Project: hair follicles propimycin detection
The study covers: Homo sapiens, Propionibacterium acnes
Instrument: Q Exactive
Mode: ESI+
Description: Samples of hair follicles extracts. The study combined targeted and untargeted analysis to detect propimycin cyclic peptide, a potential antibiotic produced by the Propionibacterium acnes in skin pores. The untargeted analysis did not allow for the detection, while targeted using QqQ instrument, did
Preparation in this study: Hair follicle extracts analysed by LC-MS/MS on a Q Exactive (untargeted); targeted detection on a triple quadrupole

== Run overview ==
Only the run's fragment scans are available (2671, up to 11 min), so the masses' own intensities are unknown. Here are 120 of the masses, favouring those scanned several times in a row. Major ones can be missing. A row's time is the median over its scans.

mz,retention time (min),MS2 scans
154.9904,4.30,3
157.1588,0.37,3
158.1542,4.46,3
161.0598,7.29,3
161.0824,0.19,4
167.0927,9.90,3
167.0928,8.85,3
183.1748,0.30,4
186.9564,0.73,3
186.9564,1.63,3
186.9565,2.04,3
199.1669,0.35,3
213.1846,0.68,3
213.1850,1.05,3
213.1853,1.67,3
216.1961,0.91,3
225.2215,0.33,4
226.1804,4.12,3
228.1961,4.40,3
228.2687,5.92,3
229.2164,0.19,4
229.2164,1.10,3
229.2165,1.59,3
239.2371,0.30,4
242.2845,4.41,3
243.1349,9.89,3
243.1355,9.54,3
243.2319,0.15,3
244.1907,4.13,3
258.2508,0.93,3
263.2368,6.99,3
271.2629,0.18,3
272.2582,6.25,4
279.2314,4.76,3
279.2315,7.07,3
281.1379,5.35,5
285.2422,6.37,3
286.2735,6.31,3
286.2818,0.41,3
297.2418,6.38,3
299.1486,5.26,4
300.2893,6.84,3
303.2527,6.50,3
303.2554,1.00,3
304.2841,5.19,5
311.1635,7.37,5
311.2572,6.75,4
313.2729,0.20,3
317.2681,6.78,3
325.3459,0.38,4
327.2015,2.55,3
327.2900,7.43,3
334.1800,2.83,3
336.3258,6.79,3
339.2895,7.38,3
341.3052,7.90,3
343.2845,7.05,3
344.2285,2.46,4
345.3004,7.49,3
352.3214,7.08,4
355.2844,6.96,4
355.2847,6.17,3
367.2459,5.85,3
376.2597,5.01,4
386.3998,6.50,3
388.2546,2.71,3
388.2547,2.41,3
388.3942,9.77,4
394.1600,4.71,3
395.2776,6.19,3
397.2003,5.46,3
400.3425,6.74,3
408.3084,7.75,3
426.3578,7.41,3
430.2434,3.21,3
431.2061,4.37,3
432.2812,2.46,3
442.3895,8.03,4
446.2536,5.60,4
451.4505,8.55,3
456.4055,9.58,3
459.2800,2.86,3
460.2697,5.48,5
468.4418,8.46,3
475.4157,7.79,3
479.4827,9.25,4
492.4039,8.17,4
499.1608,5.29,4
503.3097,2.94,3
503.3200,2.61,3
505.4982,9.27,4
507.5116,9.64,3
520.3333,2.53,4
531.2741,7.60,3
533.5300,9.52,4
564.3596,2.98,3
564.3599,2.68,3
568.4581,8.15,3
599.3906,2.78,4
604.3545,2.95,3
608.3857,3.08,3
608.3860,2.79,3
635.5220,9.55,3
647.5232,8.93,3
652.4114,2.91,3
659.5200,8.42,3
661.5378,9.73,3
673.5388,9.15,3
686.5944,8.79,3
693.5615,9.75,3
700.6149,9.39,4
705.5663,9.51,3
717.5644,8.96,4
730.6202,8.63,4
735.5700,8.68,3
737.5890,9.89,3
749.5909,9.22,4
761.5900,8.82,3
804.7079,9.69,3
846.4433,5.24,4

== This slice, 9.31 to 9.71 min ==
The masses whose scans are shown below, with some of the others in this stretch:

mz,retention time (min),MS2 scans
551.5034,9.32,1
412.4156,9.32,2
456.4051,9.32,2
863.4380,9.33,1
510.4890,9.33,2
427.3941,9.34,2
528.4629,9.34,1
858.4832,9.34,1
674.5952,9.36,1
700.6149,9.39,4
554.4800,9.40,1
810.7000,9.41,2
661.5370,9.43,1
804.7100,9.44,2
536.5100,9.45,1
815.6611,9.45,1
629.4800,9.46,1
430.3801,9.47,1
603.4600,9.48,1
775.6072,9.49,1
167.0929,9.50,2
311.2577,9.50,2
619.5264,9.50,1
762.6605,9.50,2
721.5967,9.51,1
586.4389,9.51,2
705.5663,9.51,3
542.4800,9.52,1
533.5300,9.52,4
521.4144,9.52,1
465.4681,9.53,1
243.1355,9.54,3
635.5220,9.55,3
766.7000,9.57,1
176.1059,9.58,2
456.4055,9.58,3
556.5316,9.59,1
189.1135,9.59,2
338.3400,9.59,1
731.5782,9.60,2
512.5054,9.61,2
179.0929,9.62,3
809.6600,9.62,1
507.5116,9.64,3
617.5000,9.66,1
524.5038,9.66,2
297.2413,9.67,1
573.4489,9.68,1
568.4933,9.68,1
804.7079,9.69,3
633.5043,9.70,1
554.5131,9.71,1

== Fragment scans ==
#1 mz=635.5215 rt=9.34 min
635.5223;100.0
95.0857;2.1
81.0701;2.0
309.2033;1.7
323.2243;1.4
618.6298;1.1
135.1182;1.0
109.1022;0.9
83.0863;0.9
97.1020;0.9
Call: Ion formula probably C39H71O6+. Another ion of the same compound would help confirm this.
Peaks:
m/z 635.5223 C39H71O6+ precursor
m/z 109.1022 C8H13+
m/z 97.1020 C7H13+
m/z 95.0857 C7H11+
m/z 83.0863 C6H11+
m/z 81.0701 C6H9+

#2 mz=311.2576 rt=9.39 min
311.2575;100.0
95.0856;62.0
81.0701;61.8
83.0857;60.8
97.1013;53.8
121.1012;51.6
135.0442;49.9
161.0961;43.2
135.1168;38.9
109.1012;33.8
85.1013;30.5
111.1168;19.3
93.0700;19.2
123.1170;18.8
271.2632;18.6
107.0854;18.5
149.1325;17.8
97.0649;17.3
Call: The ion is C19H35O3+. Likely class: Glycerolipids.
Peaks:
m/z 311.2575 C19H35O3+ precursor
m/z 161.0961 C11H13O+
m/z 149.1325 C11H17+ (loss of C8H18O3)
m/z 111.1168 C8H15+
m/z 109.1012 C8H13+
m/z 107.0854 C8H11+
m/z 97.1013 C7H13+
m/z 97.0649 C6H9O+
m/z 95.0856 C7H11+
m/z 93.0700 C7H9+
m/z 85.1013 C6H13+
m/z 83.0857 C6H11+
m/z 81.0701 C6H9+

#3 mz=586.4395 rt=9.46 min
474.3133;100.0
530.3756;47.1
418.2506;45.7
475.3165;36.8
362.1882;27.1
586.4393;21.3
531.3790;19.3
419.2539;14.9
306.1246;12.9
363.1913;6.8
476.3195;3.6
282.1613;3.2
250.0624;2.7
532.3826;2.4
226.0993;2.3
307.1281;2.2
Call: Ion C36H61NO3P+, likely [M+H]+ of C36H60NO3P; structure open. Likely class: Benzene and substituted derivatives.
Peaks:
m/z 586.4393 C36H61NO3P+ precursor
m/z 530.3756 C32H53NO3P+ (loss of C4H8)
m/z 474.3133 C28H45NO3P+ (loss of C8H16)
m/z 418.2506 C24H37NO3P+ (loss of C12H24)
m/z 362.1882 C20H29NO3P+
m/z 306.1246 C16H21NO3P+
Possible structures for C36H60NO3P [M+H]+ (probability):
CCCCN(CCCC)P(=O)(Oc1ccc(C(C)(C)C)cc1C(C)(C)C)Oc1ccc(C(C)(C)C)cc1C(C)(C)C (in silico) 11%
CC(C)(C)c1cc(C(C)(C)C)c(OP(N)(=O)Oc2c(C(C)(C)C)cc(C(C)(C)C)cc2C(C)(C)C)c(C(C)(C)C)c1 (in silico) 3%
not listed 86%

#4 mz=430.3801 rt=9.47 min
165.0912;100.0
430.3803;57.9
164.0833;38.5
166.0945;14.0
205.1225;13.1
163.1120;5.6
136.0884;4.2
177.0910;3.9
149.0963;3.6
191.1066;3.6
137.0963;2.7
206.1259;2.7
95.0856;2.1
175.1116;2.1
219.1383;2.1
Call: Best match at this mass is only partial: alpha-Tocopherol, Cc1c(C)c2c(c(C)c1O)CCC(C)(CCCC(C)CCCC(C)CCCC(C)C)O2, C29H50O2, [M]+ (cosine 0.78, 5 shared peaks). Formula: undetermined.

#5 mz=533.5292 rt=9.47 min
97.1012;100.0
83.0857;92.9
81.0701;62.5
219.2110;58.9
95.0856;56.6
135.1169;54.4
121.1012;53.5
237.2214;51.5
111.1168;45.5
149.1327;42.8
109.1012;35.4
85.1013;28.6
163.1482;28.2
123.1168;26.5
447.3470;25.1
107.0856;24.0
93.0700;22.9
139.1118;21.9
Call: Ion C36H69O2+, likely [M+H]+ of C36H68O2; structure open. Likely class: Fatty Acyls.
Peaks:
m/z 237.2214 C16H29O+
m/z 219.2110 C16H27+
m/z 163.1482 C12H19+
m/z 149.1327 C11H17+
m/z 139.1118 C9H15O+
m/z 111.1168 C8H15+
m/z 109.1012 C8H13+
m/z 107.0856 C8H11+
m/z 97.1012 C7H13+
m/z 95.0856 C7H11+
m/z 93.0700 C7H9+
m/z 85.1013 C6H13+
m/z 83.0857 C6H11+
m/z 81.0701 C6H9+
Possible structures for C36H68O2 [M+H]+ (probability):
[(Z)-icos-8-enyl] (Z)-hexadec-6-enoate, CCCCCCCCCC=CCCCCC(=O)OCCCCCCCC=CCCCCCCCCCCC 44%
not listed 56%

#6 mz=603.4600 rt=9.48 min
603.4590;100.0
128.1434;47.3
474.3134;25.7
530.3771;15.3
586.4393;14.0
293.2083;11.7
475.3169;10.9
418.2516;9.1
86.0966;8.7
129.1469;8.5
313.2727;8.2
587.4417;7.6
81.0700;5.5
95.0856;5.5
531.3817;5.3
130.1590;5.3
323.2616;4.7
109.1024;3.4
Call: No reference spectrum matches. Formula: undetermined. By mass alone: 130.1590 C8H20N+, 128.1434 C8H18N+, 95.0856 C7H11+, 86.0966 C5H12N+, 81.0700 C6H9+.

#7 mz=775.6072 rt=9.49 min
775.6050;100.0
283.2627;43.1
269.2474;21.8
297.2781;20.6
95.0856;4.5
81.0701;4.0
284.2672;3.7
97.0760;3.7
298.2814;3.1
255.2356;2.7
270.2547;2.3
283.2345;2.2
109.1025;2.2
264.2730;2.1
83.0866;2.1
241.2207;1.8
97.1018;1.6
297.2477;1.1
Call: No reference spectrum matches. Formula: undetermined. By mass alone: 97.0760 C5H9N2+, 95.0856 C7H11+, 81.0701 C6H9+.

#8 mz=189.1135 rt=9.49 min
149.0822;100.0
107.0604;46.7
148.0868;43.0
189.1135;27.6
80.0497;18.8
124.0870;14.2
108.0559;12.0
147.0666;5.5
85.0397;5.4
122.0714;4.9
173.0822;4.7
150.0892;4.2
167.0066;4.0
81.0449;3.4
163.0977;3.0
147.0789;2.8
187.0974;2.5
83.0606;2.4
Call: Ion formula probably C10H13N4+.
Peaks:
m/z 189.1135 C10H13N4+ precursor
m/z 173.0822 C9H9N4+ (loss of CH4)
m/z 149.0822 C7H9N4+ (loss of C3H4)
m/z 148.0868 C8H10N3+ (loss of C2H3N)
m/z 147.0666 C7H7N4+ (loss of C3H6)
m/z 124.0870 C6H10N3+ (loss of C4H3N)
m/z 122.0714 C6H8N3+ (loss of C4H5N)
m/z 108.0559 C5H6N3+ (loss of C5H7N)
m/z 107.0604 C6H7N2+ (loss of C4H6N2)
m/z 80.0497 C5H6N+ (loss of C5H7N3)

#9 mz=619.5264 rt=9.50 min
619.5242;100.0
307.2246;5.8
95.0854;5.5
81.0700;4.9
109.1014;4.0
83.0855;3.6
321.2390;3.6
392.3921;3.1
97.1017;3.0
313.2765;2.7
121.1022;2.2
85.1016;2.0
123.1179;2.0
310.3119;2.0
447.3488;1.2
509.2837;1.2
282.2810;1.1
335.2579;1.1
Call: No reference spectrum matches. Tentative formulas, best first: C34H71N2O7+, score 0.41. By mass alone: 109.1014 C8H13+, 97.1017 C7H13+, 95.0854 C7H11+, 85.1016 C6H13+, 83.0855 C6H11+, 81.0700 C6H9+.

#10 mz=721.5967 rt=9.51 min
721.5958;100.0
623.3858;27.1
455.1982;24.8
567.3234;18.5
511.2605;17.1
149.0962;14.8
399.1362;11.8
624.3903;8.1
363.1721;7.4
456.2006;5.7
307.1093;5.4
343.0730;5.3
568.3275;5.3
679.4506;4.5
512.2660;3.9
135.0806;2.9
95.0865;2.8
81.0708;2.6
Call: Ion formula probably C42H82NaO7+. Another ion of the same compound would help confirm this.

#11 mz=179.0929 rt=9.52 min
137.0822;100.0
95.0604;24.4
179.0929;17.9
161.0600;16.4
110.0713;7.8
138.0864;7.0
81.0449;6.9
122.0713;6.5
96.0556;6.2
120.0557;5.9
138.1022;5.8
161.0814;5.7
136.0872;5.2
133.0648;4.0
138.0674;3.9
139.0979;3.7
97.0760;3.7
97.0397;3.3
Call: Ion C8H11N4O+, likely [M+H]+ of C8H10N4O; structure open.
Peaks:
m/z 179.0929 C8H11N4O+ precursor
m/z 161.0814 C8H9N4+ (loss of H2O)
m/z 137.0822 C6H9N4+ (loss of C2H2O)
m/z 136.0872 C7H10N3+ (loss of HNCO)
m/z 122.0713 C6H8N3+ (loss of C2H3NO)
m/z 120.0557 C6H6N3+ (loss of C2H5NO)
m/z 110.0713 C5H8N3+ (loss of C3H3NO)
m/z 96.0556 C4H6N3+ (loss of C4H5NO)
m/z 95.0604 C5H7N2+ (loss of C3H4N2O)
m/z 81.0449 C4H5N2+ (loss of C4H6N2O)

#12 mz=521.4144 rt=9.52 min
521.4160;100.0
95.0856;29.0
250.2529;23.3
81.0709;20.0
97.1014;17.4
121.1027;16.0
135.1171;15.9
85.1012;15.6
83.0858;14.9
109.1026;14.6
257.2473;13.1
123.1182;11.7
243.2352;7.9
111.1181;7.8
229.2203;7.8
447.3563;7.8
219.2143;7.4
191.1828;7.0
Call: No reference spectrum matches. Formula: undetermined. By mass alone: 97.1014 C7H13+, 95.0856 C7H11+, 85.1012 C6H13+, 83.0858 C6H11+, 81.0709 C6H9+.

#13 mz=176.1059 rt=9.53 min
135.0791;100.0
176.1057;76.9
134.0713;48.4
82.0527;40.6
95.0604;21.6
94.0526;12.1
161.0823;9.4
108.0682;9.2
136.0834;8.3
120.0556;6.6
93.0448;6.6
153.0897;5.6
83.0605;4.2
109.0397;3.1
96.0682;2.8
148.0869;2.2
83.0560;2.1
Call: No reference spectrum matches. Formula: undetermined.

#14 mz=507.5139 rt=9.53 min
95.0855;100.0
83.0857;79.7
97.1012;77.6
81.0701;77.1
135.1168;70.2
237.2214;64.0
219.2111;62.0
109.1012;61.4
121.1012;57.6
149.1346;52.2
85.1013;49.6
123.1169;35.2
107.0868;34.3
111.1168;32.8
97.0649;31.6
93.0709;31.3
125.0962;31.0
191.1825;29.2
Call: Ion C34H67O2+, likely [M+H]+ of C34H66O2; structure open.
Peaks:
m/z 237.2214 C16H29O+
m/z 219.2111 C16H27+
m/z 125.0962 C8H13O+
m/z 111.1168 C8H15+
m/z 109.1012 C8H13+
m/z 97.1012 C7H13+
m/z 97.0649 C6H9O+
m/z 95.0855 C7H11+
m/z 93.0709 C7H9+
m/z 85.1013 C6H13+
m/z 83.0857 C6H11+
m/z 81.0701 C6H9+
Possible structures for C34H66O2 [M+H]+ (probability):
CCCCCCCCC=CCCCCCC(=O)OCCCCCCCCCCCCCCCCCC (in silico) 13%
not listed 87%

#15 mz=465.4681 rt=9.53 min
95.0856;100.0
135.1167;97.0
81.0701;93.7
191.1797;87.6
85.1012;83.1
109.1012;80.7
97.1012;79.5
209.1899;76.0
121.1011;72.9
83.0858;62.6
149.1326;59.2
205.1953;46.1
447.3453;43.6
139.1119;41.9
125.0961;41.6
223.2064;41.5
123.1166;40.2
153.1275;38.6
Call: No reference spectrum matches. Tentative formulas, best first: C31H61O2+, score 0.46. By mass alone: 149.1326 C11H17+, 109.1012 C8H13+, 97.1012 C7H13+, 95.0856 C7H11+, 85.1012 C6H13+, 83.0858 C6H11+, 81.0701 C6H9+.

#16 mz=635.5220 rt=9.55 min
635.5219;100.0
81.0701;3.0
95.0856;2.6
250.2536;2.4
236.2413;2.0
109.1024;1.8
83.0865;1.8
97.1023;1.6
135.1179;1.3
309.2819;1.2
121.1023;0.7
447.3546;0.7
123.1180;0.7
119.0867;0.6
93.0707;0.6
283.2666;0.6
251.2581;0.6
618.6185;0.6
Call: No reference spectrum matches. Formula: undetermined. By mass alone: 97.1023 C7H13+, 95.0856 C7H11+, 93.0707 C7H9+, 83.0865 C6H11+, 81.0701 C6H9+.

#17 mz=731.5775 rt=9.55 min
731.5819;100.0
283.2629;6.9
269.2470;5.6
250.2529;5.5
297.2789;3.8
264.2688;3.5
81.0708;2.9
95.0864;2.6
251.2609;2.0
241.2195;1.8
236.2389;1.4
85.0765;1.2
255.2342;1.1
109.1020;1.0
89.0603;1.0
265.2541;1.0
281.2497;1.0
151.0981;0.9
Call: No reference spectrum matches. Formula: undetermined. By mass alone: 109.1020 C8H13+, 95.0864 C7H11+, 89.0603 C4H9O2+, 85.0765 C4H9N2+, 81.0708 C6H9+.

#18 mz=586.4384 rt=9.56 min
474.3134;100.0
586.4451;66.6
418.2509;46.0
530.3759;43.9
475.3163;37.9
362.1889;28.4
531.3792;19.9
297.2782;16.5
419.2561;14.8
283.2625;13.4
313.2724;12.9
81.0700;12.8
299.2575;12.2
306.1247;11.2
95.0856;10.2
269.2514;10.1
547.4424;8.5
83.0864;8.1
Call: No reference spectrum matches. Formula: undetermined. Losses from the precursor: C4H8 to 530.3759. By mass alone: 95.0856 C7H11+, 83.0864 C6H11+, 81.0700 C6H9+.

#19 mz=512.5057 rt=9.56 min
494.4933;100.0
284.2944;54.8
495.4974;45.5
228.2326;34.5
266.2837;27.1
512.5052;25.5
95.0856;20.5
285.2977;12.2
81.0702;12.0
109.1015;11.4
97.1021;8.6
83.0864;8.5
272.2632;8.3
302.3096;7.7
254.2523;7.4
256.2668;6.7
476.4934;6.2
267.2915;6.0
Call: A weak lead: Cer 32:0;O2, C32H65NO3, [M+H]+.
Peaks:
m/z 512.5052 C32H66NO3+ precursor
m/z 494.4933 C32H64NO2+ (loss of H2O)
m/z 284.2944 C18H38NO+
m/z 266.2837 C18H36N+
m/z 228.2326 C14H30NO+
m/z 109.1015 C8H13+
m/z 97.1021 C7H13+
m/z 95.0856 C7H11+
m/z 83.0864 C6H11+
m/z 81.0702 C6H9+

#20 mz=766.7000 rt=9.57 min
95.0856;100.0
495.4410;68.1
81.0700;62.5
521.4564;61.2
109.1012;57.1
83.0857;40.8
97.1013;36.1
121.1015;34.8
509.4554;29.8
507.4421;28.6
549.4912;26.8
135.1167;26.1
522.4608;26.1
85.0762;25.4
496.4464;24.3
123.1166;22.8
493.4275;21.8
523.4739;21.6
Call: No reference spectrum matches. Formula: undetermined. By mass alone: 109.1012 C8H13+, 97.1013 C7H13+, 95.0856 C7H11+, 85.0762 C4H9N2+, 83.0857 C6H11+, 81.0700 C6H9+.

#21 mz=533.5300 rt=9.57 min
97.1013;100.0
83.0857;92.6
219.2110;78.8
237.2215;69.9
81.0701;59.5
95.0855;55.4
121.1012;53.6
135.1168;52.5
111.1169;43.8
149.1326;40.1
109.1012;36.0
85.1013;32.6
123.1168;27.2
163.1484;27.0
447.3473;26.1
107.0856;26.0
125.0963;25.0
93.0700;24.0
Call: Ion C36H69O2+, likely [M+H]+ of C36H68O2; structure open. Likely class: Fatty Acyls.
Peaks:
m/z 237.2215 C16H29O+
m/z 219.2110 C16H27+
m/z 163.1484 C12H19+
m/z 149.1326 C11H17+
m/z 125.0963 C8H13O+
m/z 111.1169 C8H15+
m/z 109.1012 C8H13+
m/z 107.0856 C8H11+
m/z 97.1013 C7H13+
m/z 95.0855 C7H11+
m/z 93.0700 C7H9+
m/z 85.1013 C6H13+
m/z 83.0857 C6H11+
m/z 81.0701 C6H9+
Possible structures for C36H68O2 [M+H]+ (probability):
[(Z)-icos-8-enyl] (Z)-hexadec-6-enoate, CCCCCCCCCC=CCCCCC(=O)OCCCCCCCC=CCCCCCCCCCCC 44%
not listed 56%

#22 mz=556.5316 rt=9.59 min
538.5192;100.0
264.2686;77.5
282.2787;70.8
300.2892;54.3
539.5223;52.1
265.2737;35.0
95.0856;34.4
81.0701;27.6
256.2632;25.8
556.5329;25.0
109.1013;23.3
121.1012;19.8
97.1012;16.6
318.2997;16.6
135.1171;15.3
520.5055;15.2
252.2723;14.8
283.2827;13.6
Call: Ion C34H70NO4+, likely [M+H]+ of C34H69NO4; structure open. Likely class: Sphingolipids.
Peaks:
m/z 556.5329 C34H70NO4+ precursor
m/z 538.5192 C34H68NO3+ (loss of H2O)
m/z 520.5055 C34H66NO2+ (loss of 2 H2O)
m/z 318.2997 C18H40NO3+
m/z 300.2892 C18H38NO2+
m/z 282.2787 C18H36NO+
m/z 264.2686 C18H34N+
m/z 256.2632 C16H34NO+
m/z 109.1013 C8H13+
m/z 97.1012 C7H13+
m/z 95.0856 C7H11+
m/z 81.0701 C6H9+

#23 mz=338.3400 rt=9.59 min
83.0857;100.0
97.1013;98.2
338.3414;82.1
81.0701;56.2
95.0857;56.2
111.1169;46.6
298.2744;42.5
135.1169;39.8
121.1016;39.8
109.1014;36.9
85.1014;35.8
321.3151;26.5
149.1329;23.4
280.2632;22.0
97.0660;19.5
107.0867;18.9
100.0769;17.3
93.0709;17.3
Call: Ion C22H44NO+, likely [M+H]+ of C22H43NO; structure open. Likely class: Fatty Acyls.
Peaks:
m/z 338.3414 C22H44NO+ precursor
m/z 321.3151 C22H41O+ (loss of NH3)
m/z 280.2632 C18H34NO+ (loss of C4H10)
m/z 149.1329 C11H17+
m/z 111.1169 C8H15+
m/z 109.1014 C8H13+
m/z 97.1013 C7H13+
m/z 95.0857 C7H11+
m/z 93.0709 C7H9+
m/z 85.1014 C6H13+
m/z 83.0857 C6H11+
m/z 81.0701 C6H9+

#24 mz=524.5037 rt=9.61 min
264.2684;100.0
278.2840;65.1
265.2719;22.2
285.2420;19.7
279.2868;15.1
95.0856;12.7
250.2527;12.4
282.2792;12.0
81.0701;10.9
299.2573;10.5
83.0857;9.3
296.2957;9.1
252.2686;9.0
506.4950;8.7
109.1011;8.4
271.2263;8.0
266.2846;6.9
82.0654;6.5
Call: Fragments are those of a ceramide. Mass fits Cer 33:1;O2, C33H65NO3, as [M+H]+.
Peaks:
m/z 506.4950 C33H64NO2+ (loss of H2O)
m/z 299.2573 C18H35O3+
m/z 296.2957 C19H38NO+
m/z 285.2420 C17H33O3+
m/z 282.2792 C18H36NO+
m/z 278.2840 C19H36N+
m/z 271.2263 C16H31O3+
m/z 266.2846 C18H36N+
m/z 264.2684 C18H34N+
m/z 252.2686 C17H34N+
m/z 250.2527 C17H32N+
m/z 109.1011 C8H13+
m/z 95.0856 C7H11+
m/z 83.0857 C6H11+
m/z 82.0654 C5H8N+
m/z 81.0701 C6H9+

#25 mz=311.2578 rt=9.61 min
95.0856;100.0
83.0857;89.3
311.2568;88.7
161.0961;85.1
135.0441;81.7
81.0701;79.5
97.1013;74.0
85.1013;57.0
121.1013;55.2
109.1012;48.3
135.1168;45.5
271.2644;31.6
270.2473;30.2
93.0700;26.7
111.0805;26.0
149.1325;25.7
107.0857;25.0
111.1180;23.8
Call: Likely the lipid MG 16:1 (C19H36O4, [M+H-H2O]+).
Peaks:
m/z 311.2568 C19H35O3+ precursor
m/z 161.0961 C11H13O+
m/z 149.1325 C11H17+ (loss of C8H18O3)
m/z 111.0805 C7H11O+
m/z 109.1012 C8H13+
m/z 107.0857 C8H11+
m/z 97.1013 C7H13+
m/z 95.0856 C7H11+
m/z 93.0700 C7H9+
m/z 85.1013 C6H13+
m/z 83.0857 C6H11+
m/z 81.0701 C6H9+

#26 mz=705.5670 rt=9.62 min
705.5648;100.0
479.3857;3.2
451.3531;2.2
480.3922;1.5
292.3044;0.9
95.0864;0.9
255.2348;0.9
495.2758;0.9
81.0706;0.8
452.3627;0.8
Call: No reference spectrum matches. Formula: undetermined. By mass alone: 95.0864 C7H11+, 81.0706 C6H9+.

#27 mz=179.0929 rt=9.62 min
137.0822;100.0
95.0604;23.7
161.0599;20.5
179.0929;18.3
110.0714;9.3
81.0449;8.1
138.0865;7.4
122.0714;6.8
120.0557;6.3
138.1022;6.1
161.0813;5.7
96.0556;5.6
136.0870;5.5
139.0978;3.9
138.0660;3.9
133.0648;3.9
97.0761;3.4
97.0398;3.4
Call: Ion C8H11N4O+, likely [M+H]+ of C8H10N4O; structure open.
Peaks:
m/z 179.0929 C8H11N4O+ precursor
m/z 161.0813 C8H9N4+ (loss of H2O)
m/z 137.0822 C6H9N4+ (loss of C2H2O)
m/z 136.0870 C7H10N3+ (loss of HNCO)
m/z 122.0714 C6H8N3+ (loss of C2H3NO)
m/z 120.0557 C6H6N3+ (loss of C2H5NO)
m/z 110.0714 C5H8N3+ (loss of C3H3NO)
m/z 96.0556 C4H6N3+ (loss of C4H5NO)
m/z 95.0604 C5H7N2+ (loss of C3H4N2O)
m/z 81.0449 C4H5N2+ (loss of C4H6N2O)

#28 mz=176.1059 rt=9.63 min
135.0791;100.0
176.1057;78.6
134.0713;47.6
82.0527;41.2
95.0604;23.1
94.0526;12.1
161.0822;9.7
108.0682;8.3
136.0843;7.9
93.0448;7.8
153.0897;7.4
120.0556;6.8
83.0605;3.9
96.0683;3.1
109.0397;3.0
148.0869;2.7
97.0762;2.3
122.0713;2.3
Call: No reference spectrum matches. Formula: undetermined.

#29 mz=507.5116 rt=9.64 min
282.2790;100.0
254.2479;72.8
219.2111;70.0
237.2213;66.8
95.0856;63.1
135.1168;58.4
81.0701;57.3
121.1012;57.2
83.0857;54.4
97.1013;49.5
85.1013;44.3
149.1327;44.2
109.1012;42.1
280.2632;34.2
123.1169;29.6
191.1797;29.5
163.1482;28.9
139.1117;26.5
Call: Ion C34H67O2+, likely [M+H]+ of C34H66O2; structure open.
Peaks:
m/z 237.2213 C16H29O+
m/z 219.2111 C16H27+
m/z 191.1797 C14H23+
m/z 163.1482 C12H19+
m/z 149.1327 C11H17+
m/z 139.1117 C9H15O+
m/z 109.1012 C8H13+
m/z 97.1013 C7H13+
m/z 95.0856 C7H11+
m/z 85.1013 C6H13+
m/z 83.0857 C6H11+
m/z 81.0701 C6H9+
Possible structures for C34H66O2 [M+H]+ (probability):
CCCCCCCCC=CCCCCCC(=O)OCCCCCCCCCCCCCCCCCC (in silico) 13%
not listed 87%

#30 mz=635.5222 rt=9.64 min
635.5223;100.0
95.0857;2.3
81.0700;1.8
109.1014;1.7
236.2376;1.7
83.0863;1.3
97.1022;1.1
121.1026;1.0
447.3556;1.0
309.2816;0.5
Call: Ion C37H72NaO6+, likely [M+Na]+ of C37H72O6; structure open. Another ion of the same compound would help confirm this.
Peaks:
m/z 635.5223 C37H72NaO6+ precursor
m/z 109.1014 C8H13+
m/z 97.1022 C7H13+
m/z 95.0857 C7H11+
m/z 83.0863 C6H11+
m/z 81.0700 C6H9+

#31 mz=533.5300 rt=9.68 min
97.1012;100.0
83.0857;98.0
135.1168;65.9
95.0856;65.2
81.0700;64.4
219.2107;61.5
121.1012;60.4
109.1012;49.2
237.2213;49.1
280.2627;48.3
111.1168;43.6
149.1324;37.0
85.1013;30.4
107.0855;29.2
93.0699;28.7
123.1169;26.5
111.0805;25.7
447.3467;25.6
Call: Ion C36H69O2+, likely [M+H]+ of C36H68O2; structure open. Likely class: Fatty Acyls.
Peaks:
m/z 237.2213 C16H29O+
m/z 219.2107 C16H27+
m/z 149.1324 C11H17+
m/z 111.1168 C8H15+
m/z 111.0805 C7H11O+
m/z 109.1012 C8H13+
m/z 107.0855 C8H11+
m/z 97.1012 C7H13+
m/z 95.0856 C7H11+
m/z 93.0699 C7H9+
m/z 85.1013 C6H13+
m/z 83.0857 C6H11+
m/z 81.0700 C6H9+
Possible structures for C36H68O2 [M+H]+ (probability):
[(Z)-icos-8-enyl] (Z)-hexadec-6-enoate, CCCCCCCCCC=CCCCCC(=O)OCCCCCCCC=CCCCCCCCCCCC 44%
not listed 56%

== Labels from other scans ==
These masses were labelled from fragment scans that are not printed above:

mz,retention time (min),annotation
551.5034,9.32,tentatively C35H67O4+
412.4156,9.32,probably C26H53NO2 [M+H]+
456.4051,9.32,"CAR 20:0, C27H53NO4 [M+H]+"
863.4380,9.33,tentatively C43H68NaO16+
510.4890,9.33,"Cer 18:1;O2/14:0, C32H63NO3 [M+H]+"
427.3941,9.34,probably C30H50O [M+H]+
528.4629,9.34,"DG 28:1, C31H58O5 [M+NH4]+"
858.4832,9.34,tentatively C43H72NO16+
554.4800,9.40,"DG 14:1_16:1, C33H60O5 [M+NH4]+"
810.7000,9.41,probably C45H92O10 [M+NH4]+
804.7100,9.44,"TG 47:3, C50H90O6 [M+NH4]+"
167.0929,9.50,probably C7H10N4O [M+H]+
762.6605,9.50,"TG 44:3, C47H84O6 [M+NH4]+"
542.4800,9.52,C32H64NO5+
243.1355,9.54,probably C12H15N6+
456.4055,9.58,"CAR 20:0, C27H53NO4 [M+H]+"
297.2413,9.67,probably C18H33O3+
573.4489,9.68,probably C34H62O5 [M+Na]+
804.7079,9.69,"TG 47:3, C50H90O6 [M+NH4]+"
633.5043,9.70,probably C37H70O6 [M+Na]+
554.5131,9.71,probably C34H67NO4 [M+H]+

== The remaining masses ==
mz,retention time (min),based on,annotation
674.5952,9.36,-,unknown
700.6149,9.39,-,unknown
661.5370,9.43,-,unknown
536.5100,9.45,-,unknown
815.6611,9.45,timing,probably [M+Na]+ of the molecule that gives 810.7000 (C45H92O10)
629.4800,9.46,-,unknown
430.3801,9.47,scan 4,unknown
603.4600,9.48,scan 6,unknown
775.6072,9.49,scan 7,unknown
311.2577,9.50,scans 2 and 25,"likely MG 16:1, C19H36O4 [M+H-H2O]+"
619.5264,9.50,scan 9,unknown
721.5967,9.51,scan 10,tentatively C42H82NaO7+
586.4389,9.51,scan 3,probably C36H60NO3P [M+H]+
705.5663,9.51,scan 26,unknown
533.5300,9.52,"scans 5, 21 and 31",probably C36H68O2 [M+H]+
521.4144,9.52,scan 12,unknown
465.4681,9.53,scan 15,unknown
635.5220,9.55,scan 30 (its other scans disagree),probably C37H72O6 [M+Na]+
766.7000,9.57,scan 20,unknown
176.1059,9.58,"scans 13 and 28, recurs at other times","unknown (perhaps background, or a peak's tail)"
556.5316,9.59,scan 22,probably C34H69NO4 [M+H]+
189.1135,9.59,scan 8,tentatively C10H13N4+
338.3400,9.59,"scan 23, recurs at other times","probably C22H43NO [M+H]+ (perhaps background, or a peak's tail)"
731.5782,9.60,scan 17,unknown
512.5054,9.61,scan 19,"tentatively Cer 32:0;O2, C32H65NO3 [M+H]+"
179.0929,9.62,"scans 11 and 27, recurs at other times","probably C8H10N4O [M+H]+ (perhaps background, or a peak's tail)"
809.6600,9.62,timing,probably [M+Na]+ of the molecule that gives 804.7079 (TG 47:3)
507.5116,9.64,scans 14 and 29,probably C34H66O2 [M+H]+
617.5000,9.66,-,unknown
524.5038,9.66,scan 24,"Cer 33:1;O2, C33H65NO3 [M+H]+"
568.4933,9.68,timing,probably [M+NH4]+ of the molecule that gives 573.4489 (C34H62O5)

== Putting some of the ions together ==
- At 9.41 min, 2 masses probably come from one molecule, C45H92O10: 810.7000 [M+NH4]+ and 815.6611 [M+Na]+.
- At 9.68 min, 2 masses probably come from one molecule, C34H62O5: 573.4489 [M+Na]+ and 568.4933 [M+NH4]+.
- At 9.69 min, 2 masses probably come from one molecule, TG 47:3 (C50H90O6): 804.7079 [M+NH4]+ and 809.6600 [M+Na]+.